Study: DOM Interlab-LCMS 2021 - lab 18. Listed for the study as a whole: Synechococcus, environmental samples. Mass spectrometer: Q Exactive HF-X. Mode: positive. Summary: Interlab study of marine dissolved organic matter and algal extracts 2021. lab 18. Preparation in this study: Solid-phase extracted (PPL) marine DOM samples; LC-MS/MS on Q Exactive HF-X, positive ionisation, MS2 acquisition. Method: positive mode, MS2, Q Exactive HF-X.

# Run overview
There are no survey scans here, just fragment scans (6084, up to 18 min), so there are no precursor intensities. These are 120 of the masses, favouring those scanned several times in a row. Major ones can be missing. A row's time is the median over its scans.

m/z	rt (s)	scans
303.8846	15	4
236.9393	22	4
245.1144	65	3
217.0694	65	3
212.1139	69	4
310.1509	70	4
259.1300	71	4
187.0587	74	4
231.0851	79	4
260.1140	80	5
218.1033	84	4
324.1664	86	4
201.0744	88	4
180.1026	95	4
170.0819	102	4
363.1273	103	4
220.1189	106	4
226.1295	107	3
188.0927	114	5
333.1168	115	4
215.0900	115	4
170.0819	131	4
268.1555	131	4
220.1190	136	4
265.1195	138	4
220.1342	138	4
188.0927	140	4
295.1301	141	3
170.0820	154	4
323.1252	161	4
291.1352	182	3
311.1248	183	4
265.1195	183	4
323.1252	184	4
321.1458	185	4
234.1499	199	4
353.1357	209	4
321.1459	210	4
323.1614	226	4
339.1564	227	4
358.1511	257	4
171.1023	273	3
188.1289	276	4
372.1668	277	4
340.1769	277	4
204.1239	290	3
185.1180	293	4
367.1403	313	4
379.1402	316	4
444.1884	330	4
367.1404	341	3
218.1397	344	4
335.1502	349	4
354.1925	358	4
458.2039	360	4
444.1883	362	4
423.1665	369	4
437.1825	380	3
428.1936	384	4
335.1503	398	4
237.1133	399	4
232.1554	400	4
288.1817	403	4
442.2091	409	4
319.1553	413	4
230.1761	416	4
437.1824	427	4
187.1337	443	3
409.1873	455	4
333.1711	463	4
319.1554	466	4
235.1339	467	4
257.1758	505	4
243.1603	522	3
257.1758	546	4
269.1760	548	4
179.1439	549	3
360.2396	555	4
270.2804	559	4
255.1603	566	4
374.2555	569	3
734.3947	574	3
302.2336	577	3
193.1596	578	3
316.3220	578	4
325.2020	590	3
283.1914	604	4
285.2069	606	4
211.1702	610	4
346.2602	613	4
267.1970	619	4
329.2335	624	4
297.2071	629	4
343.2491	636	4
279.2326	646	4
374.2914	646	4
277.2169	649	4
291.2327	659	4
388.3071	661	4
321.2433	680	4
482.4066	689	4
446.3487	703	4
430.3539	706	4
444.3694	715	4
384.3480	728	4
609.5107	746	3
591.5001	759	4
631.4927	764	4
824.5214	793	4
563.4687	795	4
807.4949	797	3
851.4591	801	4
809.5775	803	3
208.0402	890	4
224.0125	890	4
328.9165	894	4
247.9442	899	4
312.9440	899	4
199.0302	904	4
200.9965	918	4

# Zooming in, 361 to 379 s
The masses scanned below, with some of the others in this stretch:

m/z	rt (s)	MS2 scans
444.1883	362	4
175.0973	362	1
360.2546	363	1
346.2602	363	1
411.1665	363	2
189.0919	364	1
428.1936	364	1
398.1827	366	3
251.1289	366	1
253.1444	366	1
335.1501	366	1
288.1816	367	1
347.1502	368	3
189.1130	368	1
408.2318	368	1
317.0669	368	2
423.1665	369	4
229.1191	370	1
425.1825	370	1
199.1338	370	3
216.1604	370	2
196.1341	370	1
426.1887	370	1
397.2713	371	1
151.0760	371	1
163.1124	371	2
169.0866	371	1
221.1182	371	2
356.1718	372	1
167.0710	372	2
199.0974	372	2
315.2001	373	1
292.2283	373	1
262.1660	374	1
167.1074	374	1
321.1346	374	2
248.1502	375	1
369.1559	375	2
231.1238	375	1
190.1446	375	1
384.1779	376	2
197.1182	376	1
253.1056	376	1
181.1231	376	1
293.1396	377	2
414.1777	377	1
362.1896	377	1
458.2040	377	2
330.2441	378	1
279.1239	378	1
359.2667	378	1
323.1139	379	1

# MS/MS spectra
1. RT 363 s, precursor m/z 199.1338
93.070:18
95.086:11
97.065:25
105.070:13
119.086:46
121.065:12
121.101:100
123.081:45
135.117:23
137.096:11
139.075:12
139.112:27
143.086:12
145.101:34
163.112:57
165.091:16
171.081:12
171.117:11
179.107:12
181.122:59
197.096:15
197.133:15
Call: Ion formula C11H19O3+; adduct and structure open. Estimated probability 1.00.
Annotated peaks:
- 181.122: C11H17O2+ (loss of H2O)
- 165.091: C10H13O2+
- 163.112: C11H15O+ (loss of 2 H2O)
- 145.101: C11H13+ (loss of 3 H2O)
- 139.112: C9H15O+ (loss of C2H4O2)
- 139.075: C8H11O2+ (loss of C3H8O)
- 137.096: C9H13O+ (loss of C2H6O2)
- 135.117: C10H15+ (loss of CH2O2 + H2O)
- 123.081: C8H11O+ (loss of C3H8O2)
- 121.101: C9H13+ (loss of C2H6O3)
- 121.065: C8H9O+
- 119.086: C9H11+
- 105.070: C8H9+
- 97.065: C6H9O+ (loss of C5H10O2)
- 95.086: C7H11+ (loss of C4H8O3)
- 93.070: C7H9+ (loss of C4H10O3)

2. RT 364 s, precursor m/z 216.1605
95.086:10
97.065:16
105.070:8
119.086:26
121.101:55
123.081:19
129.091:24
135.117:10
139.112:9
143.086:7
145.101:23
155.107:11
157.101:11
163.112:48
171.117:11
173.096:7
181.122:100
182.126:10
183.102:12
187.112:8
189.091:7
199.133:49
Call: Likely formula C11H18O3 ([M+NH4]+, ion C11H22NO3+). Estimated probability 0.94.
Possible structures for C11H18O3 [M+NH4]+ (probability):
- 5-(6-oxoheptyl)oxolan-2-one, CC(=O)CCCCCC1CCC(=O)O1, p=30%
- undecane-2,5,10-trione, CC(=O)CCCCC(=O)CCC(C)=O, p=12%
- CC(=O)CCCCC1OC(=O)CC1C (in silico), p=4%
- not listed, p=54%
Annotated peaks:
- 199.133: C11H19O3+ (loss of NH3)
- 181.122: C11H17O2+ (loss of H2O + NH3)
- 163.112: C11H15O+ (loss of 2 H2O + NH3)
- 155.107: C9H15O2+ (loss of C2H7NO)
- 145.101: C11H13+
- 139.112: C9H15O+ (loss of C2H7NO2)
- 135.117: C10H15+
- 129.091: C7H13O2+ (loss of C4H9NO)
- 123.081: C8H11O+
- 121.101: C9H13+
- 119.086: C9H11+
- 105.070: C8H9+
- 97.065: C6H9O+ (loss of C5H13NO2)
- 95.086: C7H11+ (loss of C4H11NO3)

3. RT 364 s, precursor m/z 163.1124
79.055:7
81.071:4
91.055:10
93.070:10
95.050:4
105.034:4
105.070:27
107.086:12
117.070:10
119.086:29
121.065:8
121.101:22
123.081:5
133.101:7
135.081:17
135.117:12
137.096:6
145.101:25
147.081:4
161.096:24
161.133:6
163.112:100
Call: Comes out with scan 2, and together they fit one molecule, C11H18O3, as [M+NH4]+ there and [M+H-2H2O]+ here. So this ion is probably C11H15O+.
Annotated peaks:
- 163.112: precursor
- 147.081: C10H11O+ (loss of CH4)
- 145.101: C11H13+ (loss of H2O)
- 137.096: C9H13O+ (loss of C2H2)
- 135.117: C10H15+ (loss of CO)
- 135.081: C9H11O+ (loss of C2H4)
- 133.101: C10H13+ (loss of CH2O)
- 123.081: C8H11O+ (loss of C3H4)
- 121.101: C9H13+ (loss of C2H2O)
- 121.065: C8H9O+ (loss of C3H6)
- 119.086: C9H11+ (loss of C2H4O)
- 117.070: C9H9+ (loss of C2H6O)
- 107.086: C8H11+ (loss of C3H4O)
- 105.070: C8H9+ (loss of C3H6O)
- 105.034: C7H5O+ (loss of C4H10)
- 95.050: C6H7O+ (loss of C5H8)
- 93.070: C7H9+ (loss of C4H6O)
- 91.055: C7H7+ (loss of C4H8O)
- 81.071: C6H9+ (loss of C5H6O)
- 79.055: C6H7+ (loss of C5H8O)

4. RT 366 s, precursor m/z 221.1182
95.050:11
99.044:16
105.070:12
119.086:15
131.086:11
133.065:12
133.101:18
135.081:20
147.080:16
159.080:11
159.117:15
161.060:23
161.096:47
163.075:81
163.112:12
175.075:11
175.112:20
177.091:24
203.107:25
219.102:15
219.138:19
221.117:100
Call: Ion formula C13H17O3+; adduct and structure open. Estimated probability 1.00.
Annotated peaks:
- 221.117: precursor
- 203.107: C13H15O2+ (loss of H2O)
- 177.091: C11H13O2+ (loss of C2H4O)
- 175.112: C12H15O+ (loss of CH2O2)
- 175.075: C11H11O2+ (loss of C2H6O)
- 163.112: C11H15O+ (loss of C2H2O2)
- 163.075: C10H11O2+ (loss of C3H6O)
- 161.096: C11H13O+ (loss of C2H4O2)
- 161.060: C10H9O2+ (loss of C3H8O)
- 159.117: C12H15+ (loss of CH2O3)
- 159.080: C11H11O+ (loss of C2H6O2)
- 147.080: C10H11O+ (loss of C3H6O2)
- 135.081: C9H11O+ (loss of C4H6O2)
- 133.101: C10H13+ (loss of C3H4O3)
- 133.065: C9H9O+ (loss of C4H8O2)
- 131.086: C10H11+ (loss of C3H6O3)
- 119.086: C9H11+ (loss of C4H6O3)
- 105.070: C8H9+ (loss of C5H8O3)
- 99.044: C5H7O2+ (loss of C8H10O)
- 95.050: C6H7O+ (loss of C7H10O2)

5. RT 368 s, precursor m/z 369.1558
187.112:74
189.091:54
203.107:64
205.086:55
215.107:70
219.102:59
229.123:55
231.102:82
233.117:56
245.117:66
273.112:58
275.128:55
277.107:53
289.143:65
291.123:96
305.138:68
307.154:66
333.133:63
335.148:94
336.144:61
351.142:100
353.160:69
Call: Likely formula C18H24O8 ([M+H]+, ion C18H25O8+). Estimated probability 0.83.
Annotated peaks:
- 333.133: C18H21O6+ (loss of 2 H2O)
- 307.154: C17H23O5+ (loss of CH2O3)
- 305.138: C17H21O5+ (loss of CH2O2 + H2O)
- 291.123: C16H19O5+ (loss of C2H6O3)
- 289.143: C17H21O4+ (loss of CH4O4)
- 277.107: C15H17O5+ (loss of C3H8O3)
- 275.128: C16H19O4+ (loss of C2H6O4)
- 273.112: C16H17O4+
- 245.117: C15H17O3+ (loss of C3H8O5)
- 233.117: C14H17O3+ (loss of C4H8O5)
- 231.102: C14H15O3+ (loss of C4H10O5)
- 229.123: C15H17O2+ (loss of C3H8O6)
- 219.102: C13H15O3+ (loss of C5H10O5)
- 215.107: C14H15O2+ (loss of C4H10O6)
- 205.086: C12H13O3+ (loss of C6H12O5)
- 203.107: C13H15O2+ (loss of C5H10O6)
- 189.091: C12H13O2+ (loss of C6H12O6)
- 187.112: C13H15O+ (loss of C5H10O7)

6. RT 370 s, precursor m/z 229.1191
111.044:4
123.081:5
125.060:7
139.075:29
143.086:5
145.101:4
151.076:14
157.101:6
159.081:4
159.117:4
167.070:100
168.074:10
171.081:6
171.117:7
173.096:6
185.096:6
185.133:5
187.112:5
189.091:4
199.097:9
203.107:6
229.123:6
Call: Ion formula probably C10H17N2O4+. Estimated probability 0.78.
Annotated peaks:
- 167.070: C9H11O3+ (loss of CH6N2O)
- 151.076: C9H11O2+ (loss of CH6N2O2)
- 139.075: C8H11O2+ (loss of C2H6N2O2)
- 125.060: C7H9O2+ (loss of C3H8N2O2)
- 123.081: C8H11O+ (loss of C2H6N2O3)

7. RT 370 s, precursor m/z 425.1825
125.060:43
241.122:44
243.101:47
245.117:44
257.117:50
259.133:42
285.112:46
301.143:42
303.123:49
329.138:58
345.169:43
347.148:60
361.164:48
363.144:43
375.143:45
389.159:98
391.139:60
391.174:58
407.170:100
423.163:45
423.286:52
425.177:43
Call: Ion formula probably C21H29O9+. Estimated probability 0.83.
Annotated peaks:
- 425.177: precursor
- 407.170: C21H27O8+ (loss of H2O)
- 391.139: C20H23O8+
- 389.159: C21H25O7+ (loss of 2 H2O)
- 363.144: C19H23O7+ (loss of C2H6O2)
- 347.148: C19H23O6+ (loss of C2H6O3)
- 345.169: C20H25O5+ (loss of CH4O4)
- 329.138: C19H21O5+
- 303.123: C17H19O5+ (loss of C4H10O4)
- 301.143: C18H21O4+ (loss of C3H8O5)
- 259.133: C16H19O3+ (loss of C5H10O6)
- 245.117: C15H17O3+ (loss of C6H12O6)
- 243.101: C15H15O3+ (loss of C6H14O6)
- 241.122: C16H17O2+ (loss of C5H12O7)
- 125.060: C7H9O2+

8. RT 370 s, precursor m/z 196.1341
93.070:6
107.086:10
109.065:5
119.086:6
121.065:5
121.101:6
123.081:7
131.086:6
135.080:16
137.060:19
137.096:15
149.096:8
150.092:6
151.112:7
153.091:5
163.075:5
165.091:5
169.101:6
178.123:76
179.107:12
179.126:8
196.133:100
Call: Ion formula C11H18NO2+; adduct and structure open. Estimated probability 1.00.
Annotated peaks:
- 196.133: precursor
- 179.107: C11H15O2+ (loss of NH3)
- 178.123: C11H16NO+ (loss of H2O)
- 165.091: C10H13O2+ (loss of CH5N)
- 153.091: C9H13O2+ (loss of C2H5N)
- 151.112: C10H15O+ (loss of CH3NO)
- 150.092: C9H12NO+ (loss of C2H6O)
- 149.096: C10H13O+ (loss of CH5NO)
- 137.096: C9H13O+ (loss of C2H5NO)
- 137.060: C8H9O2+ (loss of C3H9N)
- 135.080: C9H11O+ (loss of C2H7NO)
- 131.086: C10H11+
- 123.081: C8H11O+ (loss of C3H7NO)
- 121.101: C9H13+ (loss of C2H5NO2)
- 121.065: C8H9O+ (loss of C3H9NO)
- 119.086: C9H11+ (loss of C2H7NO2)
- 109.065: C7H9O+ (loss of C4H9NO)
- 107.086: C8H11+ (loss of C3H7NO2)
- 93.070: C7H9+ (loss of C4H9NO2)

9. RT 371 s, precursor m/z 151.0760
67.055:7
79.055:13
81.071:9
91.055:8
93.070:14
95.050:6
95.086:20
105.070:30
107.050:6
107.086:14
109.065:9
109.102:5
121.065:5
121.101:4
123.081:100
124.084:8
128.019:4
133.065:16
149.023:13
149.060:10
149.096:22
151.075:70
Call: Ion formula C9H11O2+; adduct and structure open. Estimated probability 0.99.
Annotated peaks:
- 151.075: precursor
- 133.065: C9H9O+ (loss of H2O)
- 123.081: C8H11O+ (loss of CO)
- 121.065: C8H9O+ (loss of CH2O)
- 109.065: C7H9O+ (loss of C2H2O)
- 107.086: C8H11+ (loss of CO2)
- 107.050: C7H7O+ (loss of C2H4O)
- 105.070: C8H9+ (loss of CH2O2)
- 95.086: C7H11+ (loss of C2O2)
- 95.050: C6H7O+ (loss of C3H4O)
- 93.070: C7H9+ (loss of C2H2O2)
- 91.055: C7H7+ (loss of C2H4O2)
- 81.071: C6H9+ (loss of C3H2O2)
- 79.055: C6H7+ (loss of C3H4O2)
- 67.055: C5H7+ (loss of C4H4O2)

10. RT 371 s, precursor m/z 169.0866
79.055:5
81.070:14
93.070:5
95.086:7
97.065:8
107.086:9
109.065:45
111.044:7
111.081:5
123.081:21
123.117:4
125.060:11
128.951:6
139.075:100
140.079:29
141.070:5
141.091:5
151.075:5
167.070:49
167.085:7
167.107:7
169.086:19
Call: Likely formula C9H12O3 ([M+H]+, ion C9H13O3+). Estimated probability 1.00.
Annotated peaks:
- 169.086: precursor
- 151.075: C9H11O2+ (loss of H2O)
- 141.091: C8H13O2+ (loss of CO)
- 139.075: C8H11O2+ (loss of CH2O)
- 125.060: C7H9O2+ (loss of C2H4O)
- 123.081: C8H11O+ (loss of CH2O2)
- 111.081: C7H11O+ (loss of C2H2O2)
- 111.044: C6H7O2+ (loss of C3H6O)
- 109.065: C7H9O+ (loss of C2H4O2)
- 107.086: C8H11+ (loss of CH2O3)
- 97.065: C6H9O+ (loss of C3H4O2)
- 95.086: C7H11+ (loss of C2H2O3)
- 93.070: C7H9+ (loss of C2H4O3)
- 81.070: C6H9+ (loss of C3H4O3)
- 79.055: C6H7+ (loss of C3H6O3)

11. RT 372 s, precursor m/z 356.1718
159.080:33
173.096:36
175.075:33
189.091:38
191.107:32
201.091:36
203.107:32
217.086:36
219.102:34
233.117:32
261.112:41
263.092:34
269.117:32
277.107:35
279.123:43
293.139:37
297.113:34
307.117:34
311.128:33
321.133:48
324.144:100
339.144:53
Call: Ion formula C17H26NO7+; adduct and structure open. Estimated probability 0.98.
Annotated peaks:
- 339.144: C17H23O7+ (loss of NH3)
- 324.144: C16H22NO6+ (loss of CH4O)
- 321.133: C17H21O6+ (loss of H2O + NH3)
- 307.117: C16H19O6+
- 293.139: C16H21O5+ (loss of CH5NO2)
- 279.123: C15H19O5+ (loss of C2H7NO2)
- 277.107: C15H17O5+
- 263.092: C14H15O5+
- 261.112: C15H17O4+
- 233.117: C14H17O3+ (loss of C3H9NO4)
- 219.102: C13H15O3+ (loss of C4H11NO4)
- 203.107: C13H15O2+ (loss of C4H11NO5)
- 191.107: C12H15O2+ (loss of C5H11NO5)
- 189.091: C12H13O2+ (loss of C5H13NO5)
- 175.075: C11H11O2+ (loss of C6H15NO5)
- 173.096: C12H13O+ (loss of C5H13NO6)
- 159.080: C11H11O+ (loss of C6H15NO6)

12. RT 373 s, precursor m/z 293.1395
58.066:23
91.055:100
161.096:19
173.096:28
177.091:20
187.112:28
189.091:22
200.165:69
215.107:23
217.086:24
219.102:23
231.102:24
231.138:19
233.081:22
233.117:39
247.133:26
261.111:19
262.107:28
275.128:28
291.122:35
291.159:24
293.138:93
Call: Ion formula C16H21O5+; adduct and structure open. Estimated probability 0.94.
Annotated peaks:
- 293.138: precursor
- 275.128: C16H19O4+ (loss of H2O)
- 247.133: C15H19O3+ (loss of CH2O2)
- 233.117: C14H17O3+ (loss of C2H4O2)
- 233.081: C13H13O4+ (loss of C3H8O)
- 231.138: C15H19O2+ (loss of CH2O3)
- 231.102: C14H15O3+ (loss of C2H6O2)
- 219.102: C13H15O3+ (loss of C3H6O2)
- 217.086: C13H13O3+ (loss of C3H8O2)
- 215.107: C14H15O2+ (loss of C2H6O3)
- 189.091: C12H13O2+ (loss of C4H8O3)
- 187.112: C13H15O+ (loss of C3H6O4)
- 177.091: C11H13O2+ (loss of C5H8O3)
- 173.096: C12H13O+ (loss of C4H8O4)
- 161.096: C11H13O+ (loss of C5H8O4)
- 91.055: C7H7+

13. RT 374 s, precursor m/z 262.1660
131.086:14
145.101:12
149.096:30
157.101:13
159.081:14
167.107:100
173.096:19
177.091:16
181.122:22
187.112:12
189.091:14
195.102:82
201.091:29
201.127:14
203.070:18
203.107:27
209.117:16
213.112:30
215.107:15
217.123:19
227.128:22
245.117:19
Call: Ion formula probably C12H24NO5+. Estimated probability 0.81.
Annotated peaks:
- 227.128: C12H19O4+ (loss of H2O + NH3)
- 213.112: C11H17O4+
- 209.117: C12H17O3+ (loss of 2 H2O + NH3)
- 195.102: C11H15O3+
- 181.122: C11H17O2+
- 177.091: C11H13O2+
- 173.096: C12H13O+
- 167.107: C10H15O2+
- 159.081: C11H11O+
- 149.096: C10H13O+
- 145.101: C11H13+
- 131.086: C10H11+

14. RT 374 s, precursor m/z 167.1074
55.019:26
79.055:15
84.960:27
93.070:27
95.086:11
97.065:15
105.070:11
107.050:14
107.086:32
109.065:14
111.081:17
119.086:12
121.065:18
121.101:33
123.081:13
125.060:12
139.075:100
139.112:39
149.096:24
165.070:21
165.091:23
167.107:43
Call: Ion formula C10H15O2+; adduct and structure open. Estimated probability 1.00.
Annotated peaks:
- 167.107: precursor
- 149.096: C10H13O+ (loss of H2O)
- 139.112: C9H15O+ (loss of CO)
- 139.075: C8H11O2+ (loss of C2H4)
- 125.060: C7H9O2+ (loss of C3H6)
- 123.081: C8H11O+ (loss of C2H4O)
- 121.101: C9H13+ (loss of CH2O2)
- 121.065: C8H9O+ (loss of C2H6O)
- 119.086: C9H11+ (loss of CH4O2)
- 111.081: C7H11O+ (loss of C3H4O)
- 109.065: C7H9O+ (loss of C3H6O)
- 107.086: C8H11+ (loss of C2H4O2)
- 107.050: C7H7O+ (loss of C3H8O)
- 105.070: C8H9+ (loss of C2H6O2)
- 97.065: C6H9O+ (loss of C4H6O)
- 95.086: C7H11+ (loss of C3H4O2)
- 93.070: C7H9+ (loss of C3H6O2)
- 79.055: C6H7+ (loss of C4H8O2)
- 55.019: C3H3O+ (loss of C7H12O)

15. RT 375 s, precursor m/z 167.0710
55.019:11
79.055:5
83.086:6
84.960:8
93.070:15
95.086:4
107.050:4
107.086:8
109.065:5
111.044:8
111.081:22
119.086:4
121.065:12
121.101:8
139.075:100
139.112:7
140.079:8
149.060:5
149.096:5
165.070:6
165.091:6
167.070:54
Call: Ion formula C9H11O3+; adduct and structure open. Estimated probability 1.00.
Annotated peaks:
- 167.070: precursor
- 149.060: C9H9O2+ (loss of H2O)
- 139.075: C8H11O2+ (loss of CO)
- 121.065: C8H9O+ (loss of CH2O2)
- 111.081: C7H11O+ (loss of C2O2)
- 111.044: C6H7O2+ (loss of C3H4O)
- 109.065: C7H9O+ (loss of C2H2O2)
- 93.070: C7H9+ (loss of C2H2O3)
- 83.086: C6H11+ (loss of C3O3)
- 79.055: C6H7+ (loss of C3H4O3)
- 55.019: C3H3O+ (loss of C6H8O2)

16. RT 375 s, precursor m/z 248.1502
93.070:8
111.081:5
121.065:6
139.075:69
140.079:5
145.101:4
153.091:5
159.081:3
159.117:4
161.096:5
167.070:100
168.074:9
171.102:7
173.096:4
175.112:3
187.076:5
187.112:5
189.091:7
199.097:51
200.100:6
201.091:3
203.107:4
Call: Likely formula C11H18O5 ([M+NH4]+, ion C11H22NO5+). Estimated probability 0.95.
Annotated peaks:
- 199.097: C10H15O4+
- 171.102: C9H15O3+ (loss of C2H7NO2)
- 167.070: C9H11O3+
- 153.091: C9H13O2+
- 139.075: C8H11O2+
- 121.065: C8H9O+
- 111.081: C7H11O+ (loss of C4H11NO4)
- 93.070: C7H9+

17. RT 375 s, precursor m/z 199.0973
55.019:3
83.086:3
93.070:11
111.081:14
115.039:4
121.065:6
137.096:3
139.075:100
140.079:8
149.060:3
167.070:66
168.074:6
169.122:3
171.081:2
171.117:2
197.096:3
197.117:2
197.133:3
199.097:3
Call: Likely formula C10H14O4 ([M+H]+, ion C10H15O4+). Estimated probability 0.87.
Annotated peaks:
- 199.097: precursor
- 167.070: C9H11O3+ (loss of CH4O)
- 139.075: C8H11O2+ (loss of C2H4O2)
- 121.065: C8H9O+ (loss of C2H6O3)
- 111.081: C7H11O+ (loss of C3H4O3)
- 93.070: C7H9+ (loss of C3H6O4)

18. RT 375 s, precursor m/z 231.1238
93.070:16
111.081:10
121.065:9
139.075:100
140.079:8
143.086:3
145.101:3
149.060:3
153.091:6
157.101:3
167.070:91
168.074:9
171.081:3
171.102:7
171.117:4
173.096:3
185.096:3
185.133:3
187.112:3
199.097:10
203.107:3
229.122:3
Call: Appears at about the same time as scan 16, and the two masses fit one molecule, C11H18O5, as [M+NH4]+ there and [M+H]+ here. That would make the ion C11H19O5+.
Possible structures for C11H18O5 [M+H]+ (probability):
- dimethyl 4-oxononanedioate, COC(=O)CCCCC(=O)CCC(=O)OC, p=18%
- not listed, p=82%
Annotated peaks:
- 199.097: C10H15O4+ (loss of CH4O)
- 171.102: C9H15O3+ (loss of C2H4O2)
- 167.070: C9H11O3+
- 153.091: C9H13O2+ (loss of C2H6O3)
- 139.075: C8H11O2+ (loss of C3H8O3)
- 121.065: C8H9O+
- 111.081: C7H11O+ (loss of C4H8O4)
- 93.070: C7H9+ (loss of C4H10O5)

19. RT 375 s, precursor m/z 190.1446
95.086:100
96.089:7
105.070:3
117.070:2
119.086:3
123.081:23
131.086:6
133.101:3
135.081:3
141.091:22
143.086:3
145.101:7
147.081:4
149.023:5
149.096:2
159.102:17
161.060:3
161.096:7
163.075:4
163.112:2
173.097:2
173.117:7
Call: Likely formula C9H16O3 ([M+NH4]+, ion C9H20NO3+). Estimated probability 0.90.
Annotated peaks:
- 173.117: C9H17O3+ (loss of NH3)
- 159.102: C8H15O3+ (loss of CH5N)
- 141.091: C8H13O2+
- 123.081: C8H11O+
- 95.086: C7H11+

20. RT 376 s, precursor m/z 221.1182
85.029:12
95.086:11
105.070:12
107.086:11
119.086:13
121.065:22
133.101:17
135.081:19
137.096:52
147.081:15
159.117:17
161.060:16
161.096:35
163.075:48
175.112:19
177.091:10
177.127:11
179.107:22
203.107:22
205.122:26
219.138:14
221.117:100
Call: Ion formula C13H17O3+; adduct and structure open. Estimated probability 1.00.
Annotated peaks:
- 221.117: precursor
- 203.107: C13H15O2+ (loss of H2O)
- 179.107: C11H15O2+ (loss of C2H2O)
- 177.127: C12H17O+ (loss of CO2)
- 177.091: C11H13O2+ (loss of C2H4O)
- 175.112: C12H15O+ (loss of CH2O2)
- 163.075: C10H11O2+ (loss of C3H6O)
- 161.096: C11H13O+ (loss of C2H4O2)
- 161.060: C10H9O2+ (loss of C3H8O)
- 159.117: C12H15+ (loss of CH2O3)
- 147.081: C10H11O+ (loss of C3H6O2)
- 137.096: C9H13O+ (loss of C4H4O2)
- 135.081: C9H11O+ (loss of C4H6O2)
- 133.101: C10H13+ (loss of C3H4O3)
- 121.065: C8H9O+ (loss of C5H8O2)
- 119.086: C9H11+ (loss of C4H6O3)
- 107.086: C8H11+ (loss of C5H6O3)
- 105.070: C8H9+ (loss of C5H8O3)
- 95.086: C7H11+ (loss of C6H6O3)
- 85.029: C4H5O2+ (loss of C9H12O)

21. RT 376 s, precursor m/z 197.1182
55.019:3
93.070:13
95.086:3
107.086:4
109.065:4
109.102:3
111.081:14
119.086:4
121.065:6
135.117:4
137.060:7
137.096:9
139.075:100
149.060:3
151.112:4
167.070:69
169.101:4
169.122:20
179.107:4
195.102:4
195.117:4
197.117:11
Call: Ion formula C11H17O3+; adduct and structure open. Estimated probability 1.00.
Annotated peaks:
- 197.117: precursor
- 179.107: C11H15O2+ (loss of H2O)
- 169.122: C10H17O2+ (loss of CO)
- 167.070: C9H11O3+ (loss of C2H6)
- 151.112: C10H15O+ (loss of CH2O2)
- 139.075: C8H11O2+ (loss of C3H6O)
- 137.096: C9H13O+ (loss of C2H4O2)
- 137.060: C8H9O2+ (loss of C3H8O)
- 121.065: C8H9O+ (loss of C3H8O2)
- 119.086: C9H11+ (loss of C2H6O3)
- 111.081: C7H11O+ (loss of C4H6O2)
- 109.065: C7H9O+ (loss of C4H8O2)
- 107.086: C8H11+ (loss of C3H6O3)
- 93.070: C7H9+ (loss of C4H8O3)

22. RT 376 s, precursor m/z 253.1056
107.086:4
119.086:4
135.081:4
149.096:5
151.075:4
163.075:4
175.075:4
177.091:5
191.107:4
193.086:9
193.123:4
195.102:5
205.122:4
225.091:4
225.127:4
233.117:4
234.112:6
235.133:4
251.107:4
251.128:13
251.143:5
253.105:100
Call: Appears at about the same time as scan 16, and together they fit one molecule, C11H18O5, as [M+NH4]+ there and [M+Na]+ here. So this ion is probably C11H18NaO5+.

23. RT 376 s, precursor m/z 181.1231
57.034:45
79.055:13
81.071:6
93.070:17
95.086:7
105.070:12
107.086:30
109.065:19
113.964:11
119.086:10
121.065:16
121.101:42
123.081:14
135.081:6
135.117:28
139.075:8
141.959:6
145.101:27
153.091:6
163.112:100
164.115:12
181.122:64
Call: Formula C11H16O2, ion [M+H]+. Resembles Dihydroactinidiolide (CC1(C)CCCC2(C)OC(=O)C=C12) but not peak for peak; possibly an isomer. Belongs to Organoheterocyclic compounds / Benzofurans.
Annotated peaks:
- 181.122: precursor
- 163.112: C11H15O+ (loss of H2O)
- 145.101: C11H13+ (loss of 2 H2O)
- 139.075: C8H11O2+ (loss of C3H6)
- 135.117: C10H15+ (loss of CH2O2)
- 123.081: C8H11O+ (loss of C3H6O)
- 121.101: C9H13+ (loss of C2H4O2)
- 121.065: C8H9O+ (loss of C3H8O)
- 119.086: C9H11+ (loss of C2H6O2)
- 107.086: C8H11+ (loss of C3H6O2)
- 105.070: C8H9+ (loss of C3H8O2)
- 95.086: C7H11+ (loss of C4H6O2)
- 93.070: C7H9+ (loss of C4H8O2)
- 81.071: C6H9+ (loss of C5H8O2)
- 79.055: C6H7+ (loss of C5H10O2)

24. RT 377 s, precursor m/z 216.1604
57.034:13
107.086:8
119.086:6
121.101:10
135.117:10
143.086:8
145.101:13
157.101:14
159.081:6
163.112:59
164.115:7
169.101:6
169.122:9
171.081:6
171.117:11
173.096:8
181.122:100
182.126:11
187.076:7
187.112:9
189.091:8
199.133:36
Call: Likely formula C11H18O3 ([M+NH4]+, ion C11H22NO3+). Estimated probability 0.99.
Annotated peaks:
- 199.133: C11H19O3+ (loss of NH3)
- 181.122: C11H17O2+ (loss of H2O + NH3)
- 169.122: C10H17O2+ (loss of CH5NO)
- 163.112: C11H15O+ (loss of 2 H2O + NH3)
- 145.101: C11H13+
- 135.117: C10H15+
- 121.101: C9H13+
- 119.086: C9H11+
- 107.086: C8H11+
- 57.034: C3H5O+ (loss of C8H17NO2)

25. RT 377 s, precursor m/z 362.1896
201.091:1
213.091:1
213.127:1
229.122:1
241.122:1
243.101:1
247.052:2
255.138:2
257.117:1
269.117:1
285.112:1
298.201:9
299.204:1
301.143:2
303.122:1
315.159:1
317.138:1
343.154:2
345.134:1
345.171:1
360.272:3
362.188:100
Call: Formula: undetermined. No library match.

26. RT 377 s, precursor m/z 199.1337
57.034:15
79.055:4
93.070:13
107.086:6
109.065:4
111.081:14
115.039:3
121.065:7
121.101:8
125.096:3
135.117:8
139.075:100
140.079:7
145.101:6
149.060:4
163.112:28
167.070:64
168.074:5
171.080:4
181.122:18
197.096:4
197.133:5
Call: This mass peaks at the same time as that of scan 2, and together they fit one molecule, C11H18O3, as [M+NH4]+ there and [M+H]+ here. So this ion is probably C11H19O3+.
Annotated peaks:
- 181.122: C11H17O2+ (loss of H2O)
- 163.112: C11H15O+ (loss of 2 H2O)
- 145.101: C11H13+ (loss of 3 H2O)
- 139.075: C8H11O2+ (loss of C3H8O)
- 135.117: C10H15+ (loss of CH2O2 + H2O)
- 121.101: C9H13+ (loss of C2H6O3)
- 121.065: C8H9O+
- 111.081: C7H11O+ (loss of C4H8O2)
- 107.086: C8H11+ (loss of C3H8O3)
- 93.070: C7H9+ (loss of C4H10O3)
- 57.034: C3H5O+ (loss of C8H14O2)

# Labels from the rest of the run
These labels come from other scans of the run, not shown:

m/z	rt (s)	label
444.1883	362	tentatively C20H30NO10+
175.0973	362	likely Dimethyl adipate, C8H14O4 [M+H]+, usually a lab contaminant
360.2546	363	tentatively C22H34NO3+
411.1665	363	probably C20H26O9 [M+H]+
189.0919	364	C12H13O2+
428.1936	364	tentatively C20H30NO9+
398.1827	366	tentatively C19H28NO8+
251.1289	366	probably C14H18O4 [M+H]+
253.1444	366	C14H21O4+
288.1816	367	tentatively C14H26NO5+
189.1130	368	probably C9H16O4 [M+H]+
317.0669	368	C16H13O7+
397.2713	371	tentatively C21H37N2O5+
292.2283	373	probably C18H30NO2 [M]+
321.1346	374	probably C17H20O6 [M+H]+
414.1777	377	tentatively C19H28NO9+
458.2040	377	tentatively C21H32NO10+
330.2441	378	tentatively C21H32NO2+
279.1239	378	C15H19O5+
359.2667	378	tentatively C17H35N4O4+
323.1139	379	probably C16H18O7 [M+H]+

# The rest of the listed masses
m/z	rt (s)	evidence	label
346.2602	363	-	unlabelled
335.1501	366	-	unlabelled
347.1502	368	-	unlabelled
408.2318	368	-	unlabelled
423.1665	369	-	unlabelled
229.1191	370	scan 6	tentatively C10H17N2O4+
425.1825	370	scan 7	tentatively C21H29O9+
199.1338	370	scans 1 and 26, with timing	probably [M+H]+ of the molecule that gives 216.1604 (C11H18O3)
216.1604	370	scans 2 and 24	probably C11H18O3 [M+NH4]+
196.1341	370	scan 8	C11H18NO2+
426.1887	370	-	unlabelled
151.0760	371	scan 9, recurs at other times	C9H11O2+ (perhaps background, or a peak's tail)
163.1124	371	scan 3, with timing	probably [M+H-2H2O]+ of the molecule that gives 216.1604 (C11H18O3)
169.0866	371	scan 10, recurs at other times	probably C9H12O3 [M+H]+ (perhaps background, or a peak's tail)
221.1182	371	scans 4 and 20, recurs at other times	C13H17O3+ (perhaps background, or a peak's tail)
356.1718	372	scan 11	C17H26NO7+
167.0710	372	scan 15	C9H11O3+
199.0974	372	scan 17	probably C10H14O4 [M+H]+
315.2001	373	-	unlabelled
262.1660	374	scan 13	tentatively C12H24NO5+
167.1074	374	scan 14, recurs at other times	C10H15O2+ (perhaps background, or a peak's tail)
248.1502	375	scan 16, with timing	probably [M+NH4]+ of the molecule that gives 231.1238 (C11H18O5)
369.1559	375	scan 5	probably C18H24O8 [M+H]+
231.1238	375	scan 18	probably C11H18O5 [M+H]+
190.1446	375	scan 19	probably C9H16O3 [M+NH4]+
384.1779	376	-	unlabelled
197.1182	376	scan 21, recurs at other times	C11H17O3+ (perhaps background, or a peak's tail)
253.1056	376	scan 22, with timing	probably [M+Na]+ of the molecule that gives 231.1238 (C11H18O5)
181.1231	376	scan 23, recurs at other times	tentatively Dihydroactinidiolide or an isomer, C11H16O2 [M+H]+ (perhaps background, or a peak's tail)
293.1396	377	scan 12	C16H21O5+
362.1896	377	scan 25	unlabelled

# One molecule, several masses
- At 370 s, 3 masses probably come from one molecule, C11H18O3: 216.1604 [M+NH4]+, 199.1338 [M+H]+ and 163.1124 [M+H-2H2O]+.
- At 375 s, 3 masses probably come from one molecule, C11H18O5: 231.1238 [M+H]+, 253.1056 [M+Na]+ and 248.1502 [M+NH4]+.